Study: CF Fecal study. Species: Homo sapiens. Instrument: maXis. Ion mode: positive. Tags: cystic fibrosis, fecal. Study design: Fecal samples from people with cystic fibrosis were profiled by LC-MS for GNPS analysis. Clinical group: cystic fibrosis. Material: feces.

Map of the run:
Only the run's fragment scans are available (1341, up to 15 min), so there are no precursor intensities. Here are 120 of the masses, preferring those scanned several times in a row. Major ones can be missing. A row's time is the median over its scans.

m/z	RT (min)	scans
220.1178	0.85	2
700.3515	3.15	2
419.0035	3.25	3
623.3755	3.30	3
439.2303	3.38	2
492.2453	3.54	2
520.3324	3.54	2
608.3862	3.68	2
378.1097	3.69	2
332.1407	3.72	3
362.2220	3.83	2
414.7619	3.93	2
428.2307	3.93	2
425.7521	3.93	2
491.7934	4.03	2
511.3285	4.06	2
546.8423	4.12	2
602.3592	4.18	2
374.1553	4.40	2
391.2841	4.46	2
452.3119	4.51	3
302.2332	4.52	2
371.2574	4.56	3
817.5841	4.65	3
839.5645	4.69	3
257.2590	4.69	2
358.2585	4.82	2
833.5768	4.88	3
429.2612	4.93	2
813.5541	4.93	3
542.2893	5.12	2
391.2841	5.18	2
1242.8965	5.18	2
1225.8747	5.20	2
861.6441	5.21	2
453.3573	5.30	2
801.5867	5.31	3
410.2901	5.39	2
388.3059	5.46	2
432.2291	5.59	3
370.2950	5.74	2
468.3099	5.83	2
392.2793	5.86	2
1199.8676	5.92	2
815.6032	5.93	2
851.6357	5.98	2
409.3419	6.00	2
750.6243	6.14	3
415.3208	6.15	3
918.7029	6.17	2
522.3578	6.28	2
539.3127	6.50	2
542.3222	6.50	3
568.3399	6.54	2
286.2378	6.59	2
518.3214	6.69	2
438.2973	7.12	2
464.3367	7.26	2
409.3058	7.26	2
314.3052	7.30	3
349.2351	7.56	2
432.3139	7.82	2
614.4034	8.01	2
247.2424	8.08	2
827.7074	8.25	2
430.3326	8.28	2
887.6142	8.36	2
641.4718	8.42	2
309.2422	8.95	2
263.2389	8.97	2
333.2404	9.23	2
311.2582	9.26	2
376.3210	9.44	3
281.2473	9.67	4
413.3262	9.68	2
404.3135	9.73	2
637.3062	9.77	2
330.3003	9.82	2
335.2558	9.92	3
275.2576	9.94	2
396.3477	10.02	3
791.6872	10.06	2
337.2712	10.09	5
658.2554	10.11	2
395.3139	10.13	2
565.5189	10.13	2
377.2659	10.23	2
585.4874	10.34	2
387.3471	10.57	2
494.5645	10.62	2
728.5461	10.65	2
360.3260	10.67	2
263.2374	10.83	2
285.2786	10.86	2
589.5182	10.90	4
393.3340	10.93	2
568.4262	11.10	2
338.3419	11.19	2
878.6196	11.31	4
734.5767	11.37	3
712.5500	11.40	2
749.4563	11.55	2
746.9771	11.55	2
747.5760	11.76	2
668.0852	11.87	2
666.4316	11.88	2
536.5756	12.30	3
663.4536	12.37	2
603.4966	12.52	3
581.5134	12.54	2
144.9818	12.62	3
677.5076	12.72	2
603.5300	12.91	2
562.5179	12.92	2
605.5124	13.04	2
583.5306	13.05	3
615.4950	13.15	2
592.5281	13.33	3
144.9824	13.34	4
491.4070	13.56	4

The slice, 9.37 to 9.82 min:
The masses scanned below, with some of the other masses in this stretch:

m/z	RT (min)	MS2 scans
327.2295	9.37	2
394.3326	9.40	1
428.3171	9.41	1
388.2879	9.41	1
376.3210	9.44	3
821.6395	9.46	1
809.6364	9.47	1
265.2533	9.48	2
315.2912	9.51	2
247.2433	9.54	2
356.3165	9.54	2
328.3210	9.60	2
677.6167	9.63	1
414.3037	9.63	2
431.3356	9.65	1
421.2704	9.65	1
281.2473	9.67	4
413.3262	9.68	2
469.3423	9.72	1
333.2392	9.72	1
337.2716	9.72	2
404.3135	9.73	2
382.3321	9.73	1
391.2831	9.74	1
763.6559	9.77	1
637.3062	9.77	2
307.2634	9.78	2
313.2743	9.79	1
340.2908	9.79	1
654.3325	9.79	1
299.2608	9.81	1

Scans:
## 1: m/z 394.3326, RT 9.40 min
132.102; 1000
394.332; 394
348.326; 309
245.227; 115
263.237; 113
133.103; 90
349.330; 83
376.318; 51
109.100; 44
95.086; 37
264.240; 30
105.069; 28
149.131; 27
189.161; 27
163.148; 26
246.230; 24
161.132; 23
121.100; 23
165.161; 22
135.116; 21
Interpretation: The ion is C24H44NO3+. (p = 1.00). Class: Carboxylic acids and derivatives.
Peak formulas, by exact mass: 394.332 precursor; 376.318 C24H42NO2+; 348.326 C23H42NO+; 263.237 C18H31O+; 245.227 C18H29+; 132.102 C6H14NO2+; 109.100 C8H13+

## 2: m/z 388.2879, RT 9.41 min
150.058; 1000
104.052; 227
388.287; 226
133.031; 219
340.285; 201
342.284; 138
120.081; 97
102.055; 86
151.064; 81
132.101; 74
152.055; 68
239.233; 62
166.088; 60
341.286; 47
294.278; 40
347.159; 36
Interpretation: Formula C21H41NO3S, ion [M+H]+. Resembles Met-C16:0 (CCCCCCCCCCCCCCCC(=O)NC(CCSC)C(=O)O) but not peak for peak; possibly an isomer. The spectrum does not place double bonds or branches.
Peak formulas, by exact mass: 388.287 precursor; 340.285 C20H38NO3+; 294.278 C19H36NO+; 150.058 C5H12NO2S+; 133.031 C5H9O2S+; 104.052 C4H10NS+; 102.055 C4H8NO2+

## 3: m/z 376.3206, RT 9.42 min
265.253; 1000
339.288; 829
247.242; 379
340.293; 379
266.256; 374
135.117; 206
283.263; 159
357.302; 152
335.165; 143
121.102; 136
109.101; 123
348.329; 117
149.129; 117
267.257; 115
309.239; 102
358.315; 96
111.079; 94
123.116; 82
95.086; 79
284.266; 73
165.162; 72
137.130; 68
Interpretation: Ion formula probably C24H42NO2+.

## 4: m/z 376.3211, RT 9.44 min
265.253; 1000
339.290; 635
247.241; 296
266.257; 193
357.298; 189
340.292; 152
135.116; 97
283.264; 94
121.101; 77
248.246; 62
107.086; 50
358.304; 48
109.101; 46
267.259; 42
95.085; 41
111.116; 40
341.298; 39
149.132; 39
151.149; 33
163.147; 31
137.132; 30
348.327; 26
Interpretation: Ion formula probably C24H42NO2+. (p = 0.65).
Peak formulas, by exact mass: 339.290 C24H37N+•; 283.264 C18H35O2+; 265.253 C18H33O+; 247.241 C18H31+; 135.116 C10H15+; 121.101 C9H13+; 111.116 C8H15+; 109.101 C8H13+; 107.086 C8H11+; 95.085 C7H11+

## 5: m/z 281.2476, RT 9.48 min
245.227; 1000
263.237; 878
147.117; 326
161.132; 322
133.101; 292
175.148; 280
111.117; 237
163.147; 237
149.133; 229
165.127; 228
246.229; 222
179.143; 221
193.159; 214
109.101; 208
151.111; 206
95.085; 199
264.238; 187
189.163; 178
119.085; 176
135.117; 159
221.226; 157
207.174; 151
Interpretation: C18H33O2+; most likely C18H32O2 as [M+H]+. No structure assigned. (p = 0.80).
Peak formulas, by exact mass: 263.237 C18H31O+; 245.227 C18H29+; 221.226 C16H29+; 207.174 C14H23O+; 193.159 C13H21O+; 179.143 C12H19O+; 165.127 C11H17O+; 163.147 C12H19+; 151.111 C10H15O+; 149.133 C11H17+; 147.117 C11H15+; 135.117 C10H15+; 133.101 C10H13+; 119.085 C9H11+; 111.117 C8H15+; 109.101 C8H13+; 95.085 C7H11+

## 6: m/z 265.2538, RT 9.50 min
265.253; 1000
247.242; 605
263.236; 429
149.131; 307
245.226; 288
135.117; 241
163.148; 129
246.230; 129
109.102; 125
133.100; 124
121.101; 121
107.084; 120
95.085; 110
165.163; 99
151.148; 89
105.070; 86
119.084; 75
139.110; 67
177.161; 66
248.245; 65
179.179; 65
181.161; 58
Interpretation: The ion is C18H33O+.

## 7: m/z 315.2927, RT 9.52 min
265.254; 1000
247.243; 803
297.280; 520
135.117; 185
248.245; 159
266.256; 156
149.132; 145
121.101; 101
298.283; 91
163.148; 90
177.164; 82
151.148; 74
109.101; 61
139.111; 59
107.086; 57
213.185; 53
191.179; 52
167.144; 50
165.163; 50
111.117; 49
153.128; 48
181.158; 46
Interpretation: Fragments with one fitting formula: 109.101 C8H13+, 107.086 C8H11+. No formula scored well. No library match.

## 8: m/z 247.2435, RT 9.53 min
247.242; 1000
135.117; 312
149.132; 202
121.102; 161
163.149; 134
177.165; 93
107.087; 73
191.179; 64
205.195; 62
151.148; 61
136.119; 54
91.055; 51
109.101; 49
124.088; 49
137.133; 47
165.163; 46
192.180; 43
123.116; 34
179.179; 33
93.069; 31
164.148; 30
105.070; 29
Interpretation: The ion is C18H31+. (p = 1.00).
Peak formulas, by exact mass: 247.242 precursor; 205.195 C15H25+; 191.179 C14H23+; 179.179 C13H23+; 177.165 C13H21+; 165.163 C12H21+; 151.148 C11H19+; 149.132 C11H17+; 137.133 C10H17+; 135.117 C10H15+; 123.116 C9H15+; 121.102 C9H13+; 109.101 C8H13+; 105.070 C8H9+; 93.069 C7H9+

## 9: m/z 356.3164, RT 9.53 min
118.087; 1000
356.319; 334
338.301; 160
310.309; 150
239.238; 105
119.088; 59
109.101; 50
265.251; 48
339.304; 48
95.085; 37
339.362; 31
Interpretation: [M+H]+ of C21H41NO3; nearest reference C(CCC)CCCCCCCCCCCC(=O)NC(C(=O)O)C(C)C, or a close isomer. The spectrum does not place double bonds or branches.
Peak formulas, by exact mass: 356.319 precursor; 310.309 C20H40NO+; 239.238 C16H31O+; 118.087 C5H12NO2+; 109.101 C8H13+; 95.085 C7H11+

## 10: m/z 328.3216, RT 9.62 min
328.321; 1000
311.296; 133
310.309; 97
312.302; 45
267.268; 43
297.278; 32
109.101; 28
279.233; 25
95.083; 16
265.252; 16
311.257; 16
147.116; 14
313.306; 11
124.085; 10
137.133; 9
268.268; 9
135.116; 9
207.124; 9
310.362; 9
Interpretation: C20H42NO2+; most likely C20H41NO2 as [M+H]+. No structure assigned. (p = 0.83).
Peak formulas, by exact mass: 328.321 precursor; 311.296 C20H39O2+; 310.309 C20H40NO+; 297.278 C19H37O2+; 267.268 C18H35O+; 265.252 C18H33O+; 147.116 C11H15+; 137.133 C10H17+; 135.116 C10H15+; 109.101 C8H13+

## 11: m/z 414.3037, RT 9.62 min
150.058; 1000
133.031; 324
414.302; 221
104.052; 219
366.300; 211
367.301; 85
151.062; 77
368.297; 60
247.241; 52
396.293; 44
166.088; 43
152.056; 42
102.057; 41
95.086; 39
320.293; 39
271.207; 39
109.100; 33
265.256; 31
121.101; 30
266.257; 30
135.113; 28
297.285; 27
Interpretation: A weak lead: FA 18:1 amide of methionine, C23H43NO3S, [M+H]+. (p = 0.57).
Peak formulas, by exact mass: 414.302 precursor; 396.293 C23H42NO2S+; 368.297 C22H42NOS+; 366.300 C22H40NO3+; 247.241 C18H31+; 166.088 C6H16NO2S+; 150.058 C5H12NO2S+; 133.031 C5H9O2S+; 104.052 C4H10NS+

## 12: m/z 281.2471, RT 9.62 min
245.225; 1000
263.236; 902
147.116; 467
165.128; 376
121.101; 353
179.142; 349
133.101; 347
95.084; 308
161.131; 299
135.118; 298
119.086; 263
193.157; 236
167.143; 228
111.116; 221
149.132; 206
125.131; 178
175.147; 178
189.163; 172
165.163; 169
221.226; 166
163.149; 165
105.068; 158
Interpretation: The ion is C18H33O2+. (p = 1.00).
Peak formulas, by exact mass: 263.236 C18H31O+; 245.225 C18H29+; 221.226 C16H29+; 193.157 C13H21O+; 179.142 C12H19O+; 167.143 C11H19O+; 165.163 C12H21+; 165.128 C11H17O+; 149.132 C11H17+; 147.116 C11H15+; 133.101 C10H13+; 121.101 C9H13+; 119.086 C9H11+

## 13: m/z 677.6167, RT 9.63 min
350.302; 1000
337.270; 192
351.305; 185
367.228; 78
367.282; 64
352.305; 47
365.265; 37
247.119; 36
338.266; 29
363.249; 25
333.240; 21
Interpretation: Elutes with scan 10, and the two masses fit one molecule, C20H41NO2, as [M+H]+ there and [2M+Na]+ here. That would make the ion C40H82N2NaO4+.
Peak formulas, by exact mass: 350.302 C20H41NNaO2+; 337.270 C19H38NaO3+

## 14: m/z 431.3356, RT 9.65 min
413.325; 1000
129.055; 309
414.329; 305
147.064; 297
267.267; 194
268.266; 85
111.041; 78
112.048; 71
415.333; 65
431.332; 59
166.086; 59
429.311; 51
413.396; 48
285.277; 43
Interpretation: Ion formula probably C24H47O6+. (p = 0.76).
Peak formulas, by exact mass: 431.332 precursor; 413.325 C24H45O5+; 285.277 C18H37O2+; 267.267 C18H35O+; 147.064 C6H11O4+; 129.055 C6H9O3+

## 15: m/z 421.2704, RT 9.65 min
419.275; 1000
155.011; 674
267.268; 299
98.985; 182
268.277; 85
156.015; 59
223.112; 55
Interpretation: Ion formula probably C26H38NaO3+. Another ion of the same compound would help confirm this. (p = 0.74).
Peak formulas, by exact mass: 267.268 C18H35O+; 223.112 C16H15O+

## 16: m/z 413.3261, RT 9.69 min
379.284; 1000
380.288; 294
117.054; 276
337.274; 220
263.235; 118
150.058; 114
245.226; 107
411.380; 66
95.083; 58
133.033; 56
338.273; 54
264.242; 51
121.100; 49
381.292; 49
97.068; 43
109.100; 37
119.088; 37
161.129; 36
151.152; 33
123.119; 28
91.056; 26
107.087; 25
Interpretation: Ion formula probably C24H45O5+. Another ion of the same compound would help confirm this. (p = 0.73).
Peak formulas, by exact mass: 379.284 C23H39O4+; 337.274 C21H37O3+; 117.054 C5H9O3+

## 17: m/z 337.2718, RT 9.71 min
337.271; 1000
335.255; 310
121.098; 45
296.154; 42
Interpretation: Ion formula probably C19H38NaO3+.

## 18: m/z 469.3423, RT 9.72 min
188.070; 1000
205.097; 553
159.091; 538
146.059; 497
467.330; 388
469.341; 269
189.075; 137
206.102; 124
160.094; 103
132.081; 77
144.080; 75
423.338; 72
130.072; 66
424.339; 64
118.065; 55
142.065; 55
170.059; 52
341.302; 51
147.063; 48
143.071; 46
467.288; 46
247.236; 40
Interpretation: C29H45N2O3+; most likely C29H44N2O3 as [M+H]+. No structure assigned. (p = 0.95). Class: Carboxylic acids and derivatives.
Peak formulas, by exact mass: 469.341 precursor; 423.338 C28H43N2O+; 205.097 C11H13N2O2+; 188.070 C11H10NO2+; 170.059 C11H8NO+; 159.091 C10H11N2+; 146.059 C9H8NO+; 144.080 C10H10N+; 143.071 C7H11O3+; 142.065 C10H8N+; 132.081 C9H10N+; 118.065 C8H8N+

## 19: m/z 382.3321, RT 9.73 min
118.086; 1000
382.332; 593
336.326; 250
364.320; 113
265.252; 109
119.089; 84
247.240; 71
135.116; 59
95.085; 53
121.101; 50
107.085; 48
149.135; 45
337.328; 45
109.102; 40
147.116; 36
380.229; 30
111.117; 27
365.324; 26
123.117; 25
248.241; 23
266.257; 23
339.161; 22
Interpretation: The ion is C23H44NO3+. (p = 1.00). Class: Carboxylic acids and derivatives.
Peak formulas, by exact mass: 382.332 precursor; 364.320 C23H42NO2+; 336.326 C22H42NO+; 265.252 C18H33O+; 247.240 C18H31+; 135.116 C10H15+; 121.101 C9H13+; 118.086 C5H12NO2+; 109.102 C8H13+; 107.085 C8H11+; 95.085 C7H11+

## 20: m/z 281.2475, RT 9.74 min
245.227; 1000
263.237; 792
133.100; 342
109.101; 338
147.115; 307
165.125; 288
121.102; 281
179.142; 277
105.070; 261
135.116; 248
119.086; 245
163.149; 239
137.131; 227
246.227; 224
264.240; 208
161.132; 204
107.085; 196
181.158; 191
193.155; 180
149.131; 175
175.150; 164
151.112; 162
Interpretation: C18H33O2+; most likely C18H32O2 as [M+H]+. No structure assigned. (p = 0.79).
Peak formulas, by exact mass: 263.237 C18H31O+; 245.227 C18H29+; 181.158 C12H21O+; 179.142 C12H19O+; 151.112 C10H15O+; 149.131 C11H17+; 135.116 C10H15+; 133.100 C10H13+; 121.102 C9H13+; 119.086 C9H11+; 109.101 C8H13+; 107.085 C8H11+; 105.070 C8H9+

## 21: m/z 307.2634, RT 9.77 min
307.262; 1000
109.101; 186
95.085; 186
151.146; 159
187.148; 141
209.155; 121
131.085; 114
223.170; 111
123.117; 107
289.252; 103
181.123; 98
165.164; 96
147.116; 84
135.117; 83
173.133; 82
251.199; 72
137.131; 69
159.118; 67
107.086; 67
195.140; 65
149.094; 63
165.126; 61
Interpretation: The ion is C20H35O2+.

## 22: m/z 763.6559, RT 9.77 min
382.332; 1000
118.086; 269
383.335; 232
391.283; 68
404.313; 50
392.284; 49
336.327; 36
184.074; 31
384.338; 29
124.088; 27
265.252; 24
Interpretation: Ion formula probably C46H87N2O6+. (p = 0.79).
Peak formulas, by exact mass: 391.283 C24H39O4+; 382.332 C23H44NO3+; 118.086 C5H12NO2+

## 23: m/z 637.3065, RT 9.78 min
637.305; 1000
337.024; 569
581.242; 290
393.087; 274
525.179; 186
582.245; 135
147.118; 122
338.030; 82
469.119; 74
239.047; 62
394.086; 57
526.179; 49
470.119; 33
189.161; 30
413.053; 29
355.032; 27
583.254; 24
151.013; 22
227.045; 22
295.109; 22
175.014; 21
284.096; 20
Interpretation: Ion formula probably C33H51O8P2+. (p = 0.58).
Peak formulas, by exact mass: 637.305 precursor; 581.242 C29H43O8P2+; 525.179 C25H35O8P2+; 469.119 C21H27O8P2+; 413.053 C17H19O8P2+; 393.087 C15H23O8P2+; 239.047 C11H12O4P+; 147.118 C11H15+
Candidates for C33H50O8P2 [M+H]+, with the chance of each: 0.47 CC(C)(C)c1ccc(OP2(=O)OCC3(CO2)COP(=O)(Oc2ccc(C(C)(C)C)cc2C(C)(C)C)OC3)c(C(C)(C)C)c1; 0.53 something else

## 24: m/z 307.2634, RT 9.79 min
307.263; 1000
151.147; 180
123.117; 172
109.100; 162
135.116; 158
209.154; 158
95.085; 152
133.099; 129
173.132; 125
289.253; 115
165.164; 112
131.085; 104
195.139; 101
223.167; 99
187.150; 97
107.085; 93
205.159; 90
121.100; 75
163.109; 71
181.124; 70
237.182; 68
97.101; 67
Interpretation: The ion is C20H35O2+. (p = 1.00).
Peak formulas, by exact mass: 307.263 precursor; 289.253 C20H33O+; 209.154 C13H21O2+; 205.159 C14H21O+; 195.139 C12H19O2+; 165.164 C12H21+; 151.147 C11H19+; 135.116 C10H15+; 131.085 C10H11+; 123.117 C9H15+; 121.100 C9H13+; 109.100 C8H13+; 107.085 C8H11+; 97.101 C7H13+; 95.085 C7H11+

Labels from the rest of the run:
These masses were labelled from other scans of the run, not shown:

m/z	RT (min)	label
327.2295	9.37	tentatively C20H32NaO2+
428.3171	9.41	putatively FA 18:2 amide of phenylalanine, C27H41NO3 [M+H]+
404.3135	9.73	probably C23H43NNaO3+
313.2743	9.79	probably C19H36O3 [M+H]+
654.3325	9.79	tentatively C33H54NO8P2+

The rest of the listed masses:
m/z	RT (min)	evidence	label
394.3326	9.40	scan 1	C24H44NO3+
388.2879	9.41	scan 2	tentatively Met-C16:0 or an isomer, C21H41NO3S [M+H]+
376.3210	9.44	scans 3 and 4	tentatively C24H42NO2+
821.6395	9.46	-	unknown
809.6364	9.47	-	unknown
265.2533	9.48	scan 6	probably C18H33O+
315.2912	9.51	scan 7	unknown
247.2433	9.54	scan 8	C18H31+
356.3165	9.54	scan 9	tentatively CCCCCCCCCCCCCCCC(=O)NC(C(=O)O)C(C)C or an isomer, C21H41NO3 [M+H]+
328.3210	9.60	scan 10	probably C20H41NO2 [M+H]+
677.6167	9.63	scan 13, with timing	probably [2M+Na]+ of the molecule that gives 328.3210 (C20H41NO2)
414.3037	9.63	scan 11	tentatively FA 18:1 amide of methionine, C23H43NO3S [M+H]+
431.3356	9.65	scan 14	tentatively C24H47O6+
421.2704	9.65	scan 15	tentatively C26H38NaO3+
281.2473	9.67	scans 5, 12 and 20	probably C18H32O2 [M+H]+
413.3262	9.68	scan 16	tentatively C24H45O5+
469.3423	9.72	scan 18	probably C29H44N2O3 [M+H]+
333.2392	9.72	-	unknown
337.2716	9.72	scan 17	tentatively C19H38NaO3+
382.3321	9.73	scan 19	C23H44NO3+
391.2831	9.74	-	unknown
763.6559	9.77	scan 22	tentatively C46H87N2O6+
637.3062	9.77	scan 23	tentatively C33H51O8P2+
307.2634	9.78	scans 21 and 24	probably C20H35O2+
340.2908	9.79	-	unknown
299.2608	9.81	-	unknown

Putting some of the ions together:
- At 9.60 min, 2 masses probably come from one molecule, C20H41NO2: 328.3210 [M+H]+ and 677.6167 [2M+Na]+.